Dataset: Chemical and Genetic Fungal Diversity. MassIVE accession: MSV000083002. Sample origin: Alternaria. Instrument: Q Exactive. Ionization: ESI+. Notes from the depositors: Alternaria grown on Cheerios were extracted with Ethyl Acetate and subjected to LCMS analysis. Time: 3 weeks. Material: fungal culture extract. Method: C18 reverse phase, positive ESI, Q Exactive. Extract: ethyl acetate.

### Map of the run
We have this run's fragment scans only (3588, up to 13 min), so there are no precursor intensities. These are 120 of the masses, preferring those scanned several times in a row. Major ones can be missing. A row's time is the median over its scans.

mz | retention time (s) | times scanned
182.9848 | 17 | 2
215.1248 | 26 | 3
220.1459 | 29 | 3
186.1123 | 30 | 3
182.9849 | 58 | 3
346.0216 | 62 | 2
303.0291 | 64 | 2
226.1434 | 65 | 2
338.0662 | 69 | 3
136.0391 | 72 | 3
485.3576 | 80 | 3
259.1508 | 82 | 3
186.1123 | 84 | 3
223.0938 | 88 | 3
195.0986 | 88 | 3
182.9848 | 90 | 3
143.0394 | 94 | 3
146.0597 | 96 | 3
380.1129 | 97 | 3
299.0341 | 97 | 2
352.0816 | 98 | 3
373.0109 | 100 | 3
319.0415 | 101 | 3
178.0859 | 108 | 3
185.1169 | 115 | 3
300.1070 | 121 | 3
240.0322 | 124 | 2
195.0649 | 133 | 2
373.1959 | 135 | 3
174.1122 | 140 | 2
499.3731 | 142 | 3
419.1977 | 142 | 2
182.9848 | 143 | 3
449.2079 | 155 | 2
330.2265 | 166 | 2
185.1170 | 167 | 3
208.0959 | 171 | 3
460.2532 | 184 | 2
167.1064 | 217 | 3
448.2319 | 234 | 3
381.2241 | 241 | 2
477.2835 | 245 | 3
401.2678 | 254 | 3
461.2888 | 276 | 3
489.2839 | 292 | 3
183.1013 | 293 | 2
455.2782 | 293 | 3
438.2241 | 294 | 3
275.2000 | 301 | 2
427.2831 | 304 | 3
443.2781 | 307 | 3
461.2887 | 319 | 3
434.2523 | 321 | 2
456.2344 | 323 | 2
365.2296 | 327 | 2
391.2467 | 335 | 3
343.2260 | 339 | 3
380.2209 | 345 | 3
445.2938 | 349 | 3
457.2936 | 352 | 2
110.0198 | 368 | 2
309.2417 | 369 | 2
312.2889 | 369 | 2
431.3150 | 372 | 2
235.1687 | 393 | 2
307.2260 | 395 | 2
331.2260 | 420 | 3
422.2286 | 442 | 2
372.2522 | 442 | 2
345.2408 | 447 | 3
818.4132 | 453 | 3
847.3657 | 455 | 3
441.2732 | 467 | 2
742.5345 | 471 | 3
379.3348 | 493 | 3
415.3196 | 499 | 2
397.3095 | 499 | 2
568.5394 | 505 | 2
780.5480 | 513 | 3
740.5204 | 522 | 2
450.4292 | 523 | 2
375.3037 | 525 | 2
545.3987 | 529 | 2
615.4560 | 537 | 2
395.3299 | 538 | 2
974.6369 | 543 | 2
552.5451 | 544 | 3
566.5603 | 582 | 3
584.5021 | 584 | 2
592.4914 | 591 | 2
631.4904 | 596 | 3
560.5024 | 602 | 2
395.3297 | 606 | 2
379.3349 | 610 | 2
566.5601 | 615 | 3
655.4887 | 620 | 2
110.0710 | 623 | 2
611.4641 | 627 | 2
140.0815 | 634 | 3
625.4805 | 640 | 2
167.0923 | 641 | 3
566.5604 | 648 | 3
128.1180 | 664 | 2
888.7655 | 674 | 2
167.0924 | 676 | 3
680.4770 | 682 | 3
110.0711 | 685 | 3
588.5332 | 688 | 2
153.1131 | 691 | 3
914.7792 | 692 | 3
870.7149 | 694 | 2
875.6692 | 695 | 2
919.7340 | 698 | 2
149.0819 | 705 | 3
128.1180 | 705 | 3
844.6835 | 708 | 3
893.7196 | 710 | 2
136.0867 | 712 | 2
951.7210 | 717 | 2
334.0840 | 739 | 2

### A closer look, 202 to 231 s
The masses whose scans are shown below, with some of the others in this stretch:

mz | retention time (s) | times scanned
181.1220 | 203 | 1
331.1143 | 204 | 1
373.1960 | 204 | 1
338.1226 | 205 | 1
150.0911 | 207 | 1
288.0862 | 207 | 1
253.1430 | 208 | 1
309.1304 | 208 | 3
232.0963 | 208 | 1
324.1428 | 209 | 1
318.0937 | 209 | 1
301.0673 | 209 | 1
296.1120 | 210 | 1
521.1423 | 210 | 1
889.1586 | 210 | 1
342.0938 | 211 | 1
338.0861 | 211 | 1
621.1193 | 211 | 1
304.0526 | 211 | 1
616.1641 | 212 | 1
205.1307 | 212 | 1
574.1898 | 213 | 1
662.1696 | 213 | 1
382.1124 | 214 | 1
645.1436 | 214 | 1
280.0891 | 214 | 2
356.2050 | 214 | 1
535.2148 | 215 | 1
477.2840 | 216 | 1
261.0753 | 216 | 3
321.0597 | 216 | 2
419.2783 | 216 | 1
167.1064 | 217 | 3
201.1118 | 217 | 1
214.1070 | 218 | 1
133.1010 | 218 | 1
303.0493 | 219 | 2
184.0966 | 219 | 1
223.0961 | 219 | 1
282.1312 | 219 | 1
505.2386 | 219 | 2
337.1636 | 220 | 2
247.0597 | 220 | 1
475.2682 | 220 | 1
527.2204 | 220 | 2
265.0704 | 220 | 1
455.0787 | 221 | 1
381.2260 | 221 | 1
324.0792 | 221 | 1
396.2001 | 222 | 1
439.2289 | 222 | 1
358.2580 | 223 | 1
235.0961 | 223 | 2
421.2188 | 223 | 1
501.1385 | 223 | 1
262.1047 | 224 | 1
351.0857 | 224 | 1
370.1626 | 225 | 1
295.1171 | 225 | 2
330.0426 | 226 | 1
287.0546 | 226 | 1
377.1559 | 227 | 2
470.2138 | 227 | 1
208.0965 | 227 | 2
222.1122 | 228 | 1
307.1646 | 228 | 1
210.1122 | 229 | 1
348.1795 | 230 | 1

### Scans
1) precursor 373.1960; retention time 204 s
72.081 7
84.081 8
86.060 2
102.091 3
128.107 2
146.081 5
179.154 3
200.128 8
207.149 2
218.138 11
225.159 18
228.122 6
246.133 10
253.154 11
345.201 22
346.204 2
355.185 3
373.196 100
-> Likely formula C17H28N2O7 ([M+H]+, ion C17H29N2O7+). (p = 0.84).
Fragment ions: m/z 72.081 C4H10N+; m/z 84.081 C5H10N+; m/z 86.060 C4H8NO+; m/z 102.091 C5H12NO+; m/z 128.107 C7H14NO+; m/z 146.081 C6H12NO3+; m/z 179.154 C11H19N2+; m/z 200.128 C10H18NO3+; m/z 207.149 C12H19N2O+; m/z 218.138 C10H20NO4+; m/z 225.159 C12H21N2O2+; m/z 228.122 C11H18NO4+; m/z 246.133 C11H20NO5+; m/z 253.154 C13H21N2O3+; m/z 345.201 C16H29N2O6+; m/z 355.185 C17H27N2O6+; m/z 373.196 precursor

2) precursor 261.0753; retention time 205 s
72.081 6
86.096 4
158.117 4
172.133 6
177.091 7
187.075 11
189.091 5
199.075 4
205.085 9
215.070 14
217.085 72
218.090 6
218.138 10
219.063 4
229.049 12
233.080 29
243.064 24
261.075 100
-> Composition C14H13O5+; not identified further. (p = 1.00).
Fragment ions: m/z 177.091 C11H13O2+; m/z 187.075 C12H11O2+; m/z 189.091 C12H13O2+; m/z 199.075 C13H11O2+; m/z 205.085 C12H13O3+; m/z 215.070 C13H11O3+; m/z 217.085 C13H13O3+; m/z 229.049 C13H9O4+; m/z 233.080 C13H13O4+; m/z 243.064 C14H11O4+; m/z 261.075 precursor

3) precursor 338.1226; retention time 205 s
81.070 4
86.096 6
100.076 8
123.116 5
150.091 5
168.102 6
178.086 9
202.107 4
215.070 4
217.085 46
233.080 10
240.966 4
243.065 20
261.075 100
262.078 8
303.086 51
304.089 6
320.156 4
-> Likely formula C16H16O7 ([M+NH4]+, ion C16H20NO7+). (p = 0.99).
Fragment ions: m/z 123.116 C9H15+; m/z 150.091 C9H12NO+; m/z 168.102 C9H14NO2+; m/z 178.086 C10H12NO2+; m/z 202.107 C9H16NO4+; m/z 215.070 C13H11O3+; m/z 217.085 C13H13O3+; m/z 233.080 C13H13O4+; m/z 243.065 C14H11O4+; m/z 261.075 C14H13O5+; m/z 303.086 C16H15O6+

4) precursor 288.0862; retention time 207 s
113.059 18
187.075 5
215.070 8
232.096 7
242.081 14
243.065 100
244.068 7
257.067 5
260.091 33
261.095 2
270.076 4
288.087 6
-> Likely formula C15H13NO5 ([M+H]+, ion C15H14NO5+). (p = 0.86).
Fragment ions: m/z 113.059 C6H9O2+; m/z 187.075 C12H11O2+; m/z 215.070 C13H11O3+; m/z 232.096 C13H14NO3+; m/z 242.081 C14H12NO3+; m/z 243.065 C14H11O4+; m/z 260.091 C14H14NO4+; m/z 288.087 precursor

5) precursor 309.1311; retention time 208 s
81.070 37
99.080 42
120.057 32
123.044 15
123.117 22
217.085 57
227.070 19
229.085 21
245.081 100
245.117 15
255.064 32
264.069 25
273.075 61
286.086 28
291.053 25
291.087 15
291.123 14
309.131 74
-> Tentative composition C14H22NaO6+. This ion alone may not settle the call.

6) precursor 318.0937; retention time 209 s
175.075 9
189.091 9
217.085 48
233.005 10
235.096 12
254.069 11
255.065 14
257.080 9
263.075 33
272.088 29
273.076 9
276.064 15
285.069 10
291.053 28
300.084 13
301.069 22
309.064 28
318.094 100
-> Likely formula C14H17NO6 ([M+Na]+, ion C14H17NNaO6+). (p = 0.90).
Fragment ions: m/z 175.075 C11H11O2+; m/z 189.091 C12H13O2+; m/z 217.085 C13H13O3+; m/z 233.005 C9H6NaO6+; m/z 235.096 C13H15O4+; m/z 263.075 C11H14NNaO5+•; m/z 272.088 C13H15NNaO4+; m/z 300.084 C14H15NNaO5+; m/z 301.069 C14H14NaO6+; m/z 318.094 precursor

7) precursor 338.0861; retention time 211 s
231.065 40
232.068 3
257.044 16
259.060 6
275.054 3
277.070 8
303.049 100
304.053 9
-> Composition C15H16NO8+; not identified further. (p = 1.00).
Fragment ions: m/z 231.065 C13H11O4+; m/z 257.044 C14H9O5+; m/z 259.060 C14H11O5+; m/z 277.070 C14H13O6+; m/z 303.049 C15H11O7+

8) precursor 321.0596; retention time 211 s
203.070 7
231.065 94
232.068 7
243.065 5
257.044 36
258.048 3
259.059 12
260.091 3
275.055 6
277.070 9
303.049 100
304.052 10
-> Likely formula C15H12O8 ([M+H]+, ion C15H13O8+). (p = 0.99). Likely class: Benzene and substituted derivatives.
Fragment ions: m/z 203.070 C12H11O3+; m/z 231.065 C13H11O4+; m/z 243.065 C14H11O4+; m/z 257.044 C14H9O5+; m/z 259.059 C14H11O5+; m/z 275.055 C14H11O6+; m/z 277.070 C14H13O6+; m/z 303.049 C15H11O7+

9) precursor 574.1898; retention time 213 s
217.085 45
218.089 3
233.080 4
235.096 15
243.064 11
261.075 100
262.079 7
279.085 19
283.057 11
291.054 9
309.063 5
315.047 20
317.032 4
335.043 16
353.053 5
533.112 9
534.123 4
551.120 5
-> Composition C28H32NO12+; not identified further. This ion alone may not settle the call. (p = 0.95).
Fragment ions: m/z 217.085 C13H13O3+; m/z 235.096 C13H15O4+; m/z 243.064 C14H11O4+; m/z 261.075 C14H13O5+; m/z 279.085 C14H15O6+; m/z 291.054 C7H15O12+

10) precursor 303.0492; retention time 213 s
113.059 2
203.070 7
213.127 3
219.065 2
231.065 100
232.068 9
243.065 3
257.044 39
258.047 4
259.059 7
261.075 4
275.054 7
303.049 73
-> Comes out with scan 8, and the two masses fit one molecule, C15H12O8, as [M+H]+ there and [M+H-H2O]+ here. So this ion is probably C15H11O7+.
Fragment ions: m/z 203.070 C12H11O3+; m/z 231.065 C13H11O4+; m/z 257.044 C14H9O5+; m/z 259.059 C14H11O5+; m/z 275.054 C14H11O6+; m/z 303.049 precursor

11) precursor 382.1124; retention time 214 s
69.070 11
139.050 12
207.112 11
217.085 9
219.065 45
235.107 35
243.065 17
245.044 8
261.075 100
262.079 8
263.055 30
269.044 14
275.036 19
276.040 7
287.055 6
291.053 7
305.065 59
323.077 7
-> Likely formula C17H16O9 ([M+NH4]+, ion C17H20NO9+). (p = 0.93).
Fragment ions: m/z 69.070 C5H9+; m/z 217.085 C13H13O3+; m/z 219.065 C12H11O4+; m/z 243.065 C14H11O4+; m/z 245.044 C13H9O5+; m/z 261.075 C14H13O5+; m/z 263.055 C13H11O6+; m/z 269.044 C15H9O5+; m/z 287.055 C15H11O6+; m/z 305.065 C15H13O7+; m/z 323.077 C15H15O8+

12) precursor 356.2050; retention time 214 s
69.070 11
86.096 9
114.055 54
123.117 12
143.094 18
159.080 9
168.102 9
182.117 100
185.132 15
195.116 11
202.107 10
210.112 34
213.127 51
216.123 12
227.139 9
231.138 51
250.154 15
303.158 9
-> Composition C18H30NO6+; not identified further. (p = 0.98).
Fragment ions: m/z 69.070 C5H9+; m/z 123.117 C9H15+; m/z 159.080 C11H11O+; m/z 168.102 C9H14NO2+; m/z 182.117 C10H16NO2+; m/z 185.132 C14H17+; m/z 195.116 C15H15+; m/z 202.107 C9H16NO4+; m/z 210.112 C11H16NO3+; m/z 213.127 C15H17O+; m/z 216.123 C10H18NO4+; m/z 231.138 C15H19O2+; m/z 303.158 C18H23O4+

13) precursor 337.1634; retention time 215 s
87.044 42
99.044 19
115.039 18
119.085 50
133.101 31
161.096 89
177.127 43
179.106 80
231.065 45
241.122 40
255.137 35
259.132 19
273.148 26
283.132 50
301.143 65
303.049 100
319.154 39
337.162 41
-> Likely formula C18H24O6 ([M+H]+, ion C18H25O6+). (p = 0.80).
Fragment ions: m/z 87.044 C4H7O2+; m/z 99.044 C5H7O2+; m/z 115.039 C5H7O3+; m/z 119.085 C9H11+; m/z 133.101 C10H13+; m/z 161.096 C11H13O+; m/z 177.127 C12H17O+; m/z 179.106 C11H15O2+; m/z 241.122 C16H17O2+; m/z 255.137 C17H19O2+; m/z 259.132 C16H19O3+; m/z 273.148 C17H21O3+; m/z 283.132 C18H19O3+; m/z 301.143 C18H21O4+; m/z 319.154 C18H23O5+; m/z 337.162 precursor

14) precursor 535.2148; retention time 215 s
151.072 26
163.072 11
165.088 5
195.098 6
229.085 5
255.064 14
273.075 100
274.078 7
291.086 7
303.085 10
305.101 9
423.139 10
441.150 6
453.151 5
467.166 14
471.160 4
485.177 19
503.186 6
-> Ranked ion formulas (unconfirmed): C26H32N4NaO7+, score 0.08.

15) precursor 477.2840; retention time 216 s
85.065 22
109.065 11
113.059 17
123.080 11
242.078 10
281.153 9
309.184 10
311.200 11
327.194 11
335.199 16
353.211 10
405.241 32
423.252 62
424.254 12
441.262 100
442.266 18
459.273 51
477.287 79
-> Precursor loses H2O to 459.273, 2 H2O to 441.262, 3 H2O to 423.252. Small ions: 123.080 C8H11O+, 113.059 C6H9O2+, 109.065 C7H9O+, 85.065 C5H9O+.

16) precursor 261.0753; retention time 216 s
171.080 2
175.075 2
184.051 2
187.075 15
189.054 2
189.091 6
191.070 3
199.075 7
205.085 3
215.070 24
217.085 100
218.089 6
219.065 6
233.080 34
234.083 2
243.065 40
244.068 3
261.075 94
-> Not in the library, but it fragments like Genoketide A1 (CC(=O)Cc1cc2cccc(O)c2c(O)c1C(C)=O) offset by +1.9793 = +O -CH2. Formula C14H12O5, [M+H]+. The link is tentative.
Fragment ions: m/z 171.080 C12H11O+; m/z 175.075 C11H11O2+; m/z 187.075 C12H11O2+; m/z 189.054 C11H9O3+; m/z 191.070 C11H11O3+; m/z 199.075 C13H11O2+; m/z 215.070 C13H11O3+; m/z 217.085 C13H13O3+; m/z 219.065 C12H11O4+; m/z 243.065 C14H11O4+; m/z 261.075 precursor

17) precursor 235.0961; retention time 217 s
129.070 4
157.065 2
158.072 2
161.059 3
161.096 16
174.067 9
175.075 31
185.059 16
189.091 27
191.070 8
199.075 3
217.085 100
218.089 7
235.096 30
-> Composition C13H15O4+; not identified further. (p = 1.00).
Fragment ions: m/z 161.096 C11H13O+; m/z 175.075 C11H11O2+; m/z 185.059 C12H9O2+; m/z 189.091 C12H13O2+; m/z 191.070 C11H11O3+; m/z 217.085 C13H13O3+; m/z 235.096 precursor

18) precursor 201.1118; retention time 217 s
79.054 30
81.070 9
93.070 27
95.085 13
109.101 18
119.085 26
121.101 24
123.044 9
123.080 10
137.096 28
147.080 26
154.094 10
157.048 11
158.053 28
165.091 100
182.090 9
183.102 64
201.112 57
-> Composition C10H17O4+; not identified further. (p = 1.00).
Fragment ions: m/z 79.054 C6H7+; m/z 81.070 C6H9+; m/z 93.070 C7H9+; m/z 95.085 C7H11+; m/z 109.101 C8H13+; m/z 119.085 C9H11+; m/z 123.044 C7H7O2+; m/z 123.080 C8H11O+; m/z 137.096 C9H13O+; m/z 147.080 C10H11O+; m/z 165.091 C10H13O2+; m/z 183.102 C10H15O3+; m/z 201.112 precursor

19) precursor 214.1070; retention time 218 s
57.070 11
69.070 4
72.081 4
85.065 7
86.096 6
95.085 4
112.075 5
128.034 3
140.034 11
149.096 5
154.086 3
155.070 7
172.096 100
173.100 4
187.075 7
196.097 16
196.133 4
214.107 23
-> Likely formula C10H15NO4 ([M+H]+, ion C10H16NO4+). (p = 0.92).
Fragment ions: m/z 57.070 C4H9+; m/z 69.070 C5H9+; m/z 85.065 C5H9O+; m/z 86.096 C5H12N+; m/z 95.085 C7H11+; m/z 112.075 C6H10NO+; m/z 140.034 C6H6NO3+; m/z 155.070 C8H11O3+; m/z 172.096 C8H14NO3+; m/z 196.097 C10H14NO3+; m/z 214.107 precursor

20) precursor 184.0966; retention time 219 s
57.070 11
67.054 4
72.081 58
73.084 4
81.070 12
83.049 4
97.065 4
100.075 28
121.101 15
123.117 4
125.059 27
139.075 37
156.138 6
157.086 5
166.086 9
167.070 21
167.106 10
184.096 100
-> Likely formula C9H13NO3 ([M+H]+, ion C9H14NO3+). (p = 0.86).
Fragment ions: m/z 57.070 C4H9+; m/z 67.054 C5H7+; m/z 72.081 C4H10N+; m/z 81.070 C6H9+; m/z 83.049 C5H7O+; m/z 97.065 C6H9O+; m/z 100.075 C5H10NO+; m/z 125.059 C7H9O2+; m/z 139.075 C8H11O2+; m/z 157.086 C8H13O3+; m/z 166.086 C9H12NO2+; m/z 167.070 C9H11O3+; m/z 184.096 precursor
Structure candidates for C9H13NO3 [M+H]+, most likely first: 3-Aipta, CC(=O)C1=C(O)C(C(C)C)NC1=O: 0.25; 5-ethyl-3-(1-hydroxyethylidene)piperidine-2,4-dione, CCC1CNC(=O)C(=C(C)O)C1=O: 0.09; not listed: 0.66

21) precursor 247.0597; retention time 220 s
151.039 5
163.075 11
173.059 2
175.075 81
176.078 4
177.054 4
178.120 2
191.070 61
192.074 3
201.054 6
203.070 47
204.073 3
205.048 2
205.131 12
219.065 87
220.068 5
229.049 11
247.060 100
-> Composition C13H11O5+; not identified further. (p = 1.00).
Fragment ions: m/z 151.039 C8H7O3+; m/z 163.075 C10H11O2+; m/z 175.075 C11H11O2+; m/z 177.054 C10H9O3+; m/z 191.070 C11H11O3+; m/z 201.054 C12H9O3+; m/z 203.070 C12H11O3+; m/z 219.065 C12H11O4+; m/z 229.049 C13H9O4+; m/z 247.060 precursor

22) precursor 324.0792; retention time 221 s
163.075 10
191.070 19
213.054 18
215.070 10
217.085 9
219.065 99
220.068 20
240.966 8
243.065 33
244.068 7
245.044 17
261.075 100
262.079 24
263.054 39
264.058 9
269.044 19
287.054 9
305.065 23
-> Reads as calcium adduct ion (CaC10H22NO6S+). (p = 0.68)

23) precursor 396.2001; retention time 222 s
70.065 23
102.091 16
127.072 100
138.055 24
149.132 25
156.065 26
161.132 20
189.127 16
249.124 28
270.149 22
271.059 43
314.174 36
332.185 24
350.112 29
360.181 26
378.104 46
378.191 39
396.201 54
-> Tentative composition C20H30NO7+. This ion alone may not settle the call. (p = 0.75).
Fragment ions: m/z 70.065 C4H8N+; m/z 102.091 C5H12NO+; m/z 138.055 C7H8NO2+; m/z 149.132 C11H17+; m/z 156.065 C7H10NO3+; m/z 161.132 C12H17+; m/z 189.127 C13H17O+; m/z 270.149 C17H20NO2+; m/z 314.174 C19H24NO3+; m/z 332.185 C19H26NO4+; m/z 378.191 C20H28NO6+; m/z 396.201 precursor

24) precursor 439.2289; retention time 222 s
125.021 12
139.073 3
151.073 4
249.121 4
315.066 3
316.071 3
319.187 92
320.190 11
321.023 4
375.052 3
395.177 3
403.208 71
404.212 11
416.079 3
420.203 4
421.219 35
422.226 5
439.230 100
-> Likely formula C21H36O8 ([M+Na]+, ion C21H36NaO8+). (p = 0.93).
Fragment ions: m/z 125.021 C4H6NaO3+; m/z 151.073 C7H12NaO2+; m/z 319.187 C17H28NaO4+; m/z 421.219 C21H34NaO7+; m/z 439.230 precursor
Structure candidates for C21H36O8 [M+Na]+, most likely first: CC1CC2(CO2)C(O)C(C)C(O)C(C)C(=O)OC(C(C)O)C(C)C(O)C(C)C1=O: 0.12; CCC1OC(=O)C(C)C(O)C(C)C(=O)C(C)(O)CC(C)C(=O)C(C)C(O)C1(C)O (in silico): 0.04; not listed: 0.84

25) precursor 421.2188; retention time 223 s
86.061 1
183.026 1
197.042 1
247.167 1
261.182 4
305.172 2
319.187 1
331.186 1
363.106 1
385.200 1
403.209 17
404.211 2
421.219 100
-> Likely formula C21H34O7 ([M+Na]+, ion C21H34NaO7+). (p = 0.96).
Fragment ions: m/z 197.042 C7H10NaO5+; m/z 247.167 C14H24NaO2+; m/z 261.182 C15H26NaO2+; m/z 305.172 C16H26NaO4+; m/z 319.187 C17H28NaO4+; m/z 331.186 C18H28NaO4+; m/z 403.209 C21H32NaO6+; m/z 421.219 precursor

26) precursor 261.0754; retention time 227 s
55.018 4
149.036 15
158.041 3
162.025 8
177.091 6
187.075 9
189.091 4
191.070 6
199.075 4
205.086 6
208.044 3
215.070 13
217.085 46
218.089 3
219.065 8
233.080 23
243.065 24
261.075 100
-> Likely formula C14H12O5 ([M+H]+, ion C14H13O5+). (p = 0.86).
Fragment ions: m/z 55.018 C3H3O+; m/z 177.091 C11H13O2+; m/z 187.075 C12H11O2+; m/z 189.091 C12H13O2+; m/z 191.070 C11H11O3+; m/z 199.075 C13H11O2+; m/z 205.086 C12H13O3+; m/z 215.070 C13H11O3+; m/z 217.085 C13H13O3+; m/z 219.065 C12H11O4+; m/z 233.080 C13H13O4+; m/z 243.065 C14H11O4+; m/z 261.075 precursor
Structure candidates, most likely first: 1-deoxyrubralactone, COc1cc(O)c2c(=O)oc3c(c2c1)C(C)CC3=O as [M+H]+: 0.18; Alternarienonic acid, COc1cc(O)c(C(=O)O)c(C2=C(C)CC(O)C2=O)c1 as [M+H-H2O]+: 0.07; not listed: 0.75

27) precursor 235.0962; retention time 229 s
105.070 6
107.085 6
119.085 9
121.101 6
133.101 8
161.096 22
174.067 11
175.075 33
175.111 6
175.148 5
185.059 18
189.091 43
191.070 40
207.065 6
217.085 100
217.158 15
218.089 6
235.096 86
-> Likely formula C13H14O4 ([M+H]+, ion C13H15O4+). (p = 0.82).
Fragment ions: m/z 105.070 C8H9+; m/z 107.085 C8H11+; m/z 119.085 C9H11+; m/z 133.101 C10H13+; m/z 161.096 C11H13O+; m/z 174.067 C11H10O2+•; m/z 175.075 C11H11O2+; m/z 185.059 C12H9O2+; m/z 189.091 C12H13O2+; m/z 191.070 C11H11O3+; m/z 207.065 C11H11O4+; m/z 217.085 C13H13O3+; m/z 235.096 precursor

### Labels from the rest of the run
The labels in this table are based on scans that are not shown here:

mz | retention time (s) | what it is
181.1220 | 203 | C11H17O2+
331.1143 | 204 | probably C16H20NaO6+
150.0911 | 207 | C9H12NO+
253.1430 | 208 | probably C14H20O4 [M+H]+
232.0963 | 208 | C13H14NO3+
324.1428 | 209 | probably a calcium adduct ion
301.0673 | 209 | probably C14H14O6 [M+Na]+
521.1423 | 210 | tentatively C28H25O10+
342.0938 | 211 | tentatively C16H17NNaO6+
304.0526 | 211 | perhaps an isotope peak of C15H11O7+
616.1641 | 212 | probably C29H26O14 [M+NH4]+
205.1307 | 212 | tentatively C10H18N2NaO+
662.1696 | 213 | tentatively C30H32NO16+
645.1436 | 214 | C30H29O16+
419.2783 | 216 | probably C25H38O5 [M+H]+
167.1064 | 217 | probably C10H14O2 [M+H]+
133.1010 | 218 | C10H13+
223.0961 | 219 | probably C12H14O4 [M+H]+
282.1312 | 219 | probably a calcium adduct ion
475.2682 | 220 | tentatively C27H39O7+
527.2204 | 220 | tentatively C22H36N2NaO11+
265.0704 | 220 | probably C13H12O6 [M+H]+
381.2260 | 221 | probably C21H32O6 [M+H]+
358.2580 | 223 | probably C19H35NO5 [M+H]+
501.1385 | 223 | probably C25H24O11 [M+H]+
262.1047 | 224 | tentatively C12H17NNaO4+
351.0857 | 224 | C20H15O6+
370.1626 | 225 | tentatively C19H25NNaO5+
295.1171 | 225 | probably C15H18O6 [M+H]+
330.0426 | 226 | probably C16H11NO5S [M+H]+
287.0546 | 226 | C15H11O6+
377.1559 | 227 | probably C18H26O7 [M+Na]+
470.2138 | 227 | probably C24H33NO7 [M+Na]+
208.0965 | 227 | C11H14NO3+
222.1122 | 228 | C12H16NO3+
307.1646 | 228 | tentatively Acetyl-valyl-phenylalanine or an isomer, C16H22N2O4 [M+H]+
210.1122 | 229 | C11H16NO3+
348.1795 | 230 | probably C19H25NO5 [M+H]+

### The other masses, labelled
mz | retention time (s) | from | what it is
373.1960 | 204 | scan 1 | probably C17H28N2O7 [M+H]+
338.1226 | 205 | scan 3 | probably C16H16O7 [M+NH4]+
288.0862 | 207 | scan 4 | probably C15H13NO5 [M+H]+
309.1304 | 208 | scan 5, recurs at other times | tentatively C14H22NaO6+ (perhaps background, or a peak's tail)
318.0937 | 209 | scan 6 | probably C14H17NO6 [M+Na]+
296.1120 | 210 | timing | probably [M+H]+ of the molecule that gives 318.0937 (C14H17NO6)
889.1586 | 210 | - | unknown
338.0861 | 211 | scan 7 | C15H16NO8+
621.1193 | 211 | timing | probably [M+Na]+ of the molecule that gives 616.1641 (C29H26O14)
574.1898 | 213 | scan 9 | probably C28H32NO12+
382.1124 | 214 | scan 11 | probably C17H16O9 [M+NH4]+
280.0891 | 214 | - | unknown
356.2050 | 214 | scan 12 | C18H30NO6+
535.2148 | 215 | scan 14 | unknown
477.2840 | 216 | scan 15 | unknown
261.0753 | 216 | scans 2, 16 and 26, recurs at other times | probably C14H12O5 [M+H]+ (perhaps background, or a peak's tail)
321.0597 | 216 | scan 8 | probably C15H12O8 [M+H]+
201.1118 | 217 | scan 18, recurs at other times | C10H17O4+ (perhaps background, or a peak's tail)
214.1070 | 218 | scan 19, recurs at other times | probably C10H15NO4 [M+H]+ (perhaps background, or a peak's tail)
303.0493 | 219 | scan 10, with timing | probably [M+H-H2O]+ of the molecule that gives 321.0597 (C15H12O8)
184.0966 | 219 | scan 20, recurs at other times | probably C9H13NO3 [M+H]+ (perhaps background, or a peak's tail)
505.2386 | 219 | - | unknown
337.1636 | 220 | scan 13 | probably C18H24O6 [M+H]+
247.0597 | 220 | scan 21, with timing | probably [M+H-H2O]+ of the molecule that gives 265.0704 (C13H12O6)
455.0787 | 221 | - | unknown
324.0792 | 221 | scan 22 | probably a calcium adduct ion
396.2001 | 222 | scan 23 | tentatively C20H30NO7+
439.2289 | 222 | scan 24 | probably C21H36O8 [M+Na]+
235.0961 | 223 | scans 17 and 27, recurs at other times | probably C13H14O4 [M+H]+ (perhaps background, or a peak's tail)
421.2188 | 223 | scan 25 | probably C21H34O7 [M+Na]+

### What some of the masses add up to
- At 209 s, 2 masses probably come from one molecule, C14H17NO6: 318.0937 [M+Na]+ and 296.1120 [M+H]+.
- At 212 s, 2 masses probably come from one molecule, C29H26O14: 616.1641 [M+NH4]+ and 621.1193 [M+Na]+.
- At 216 s, 2 masses probably come from one molecule, C15H12O8: 321.0597 [M+H]+ and 303.0493 [M+H-H2O]+.
- At 220 s, 2 masses probably come from one molecule, C13H12O6: 265.0704 [M+H]+ and 247.0597 [M+H-H2O]+.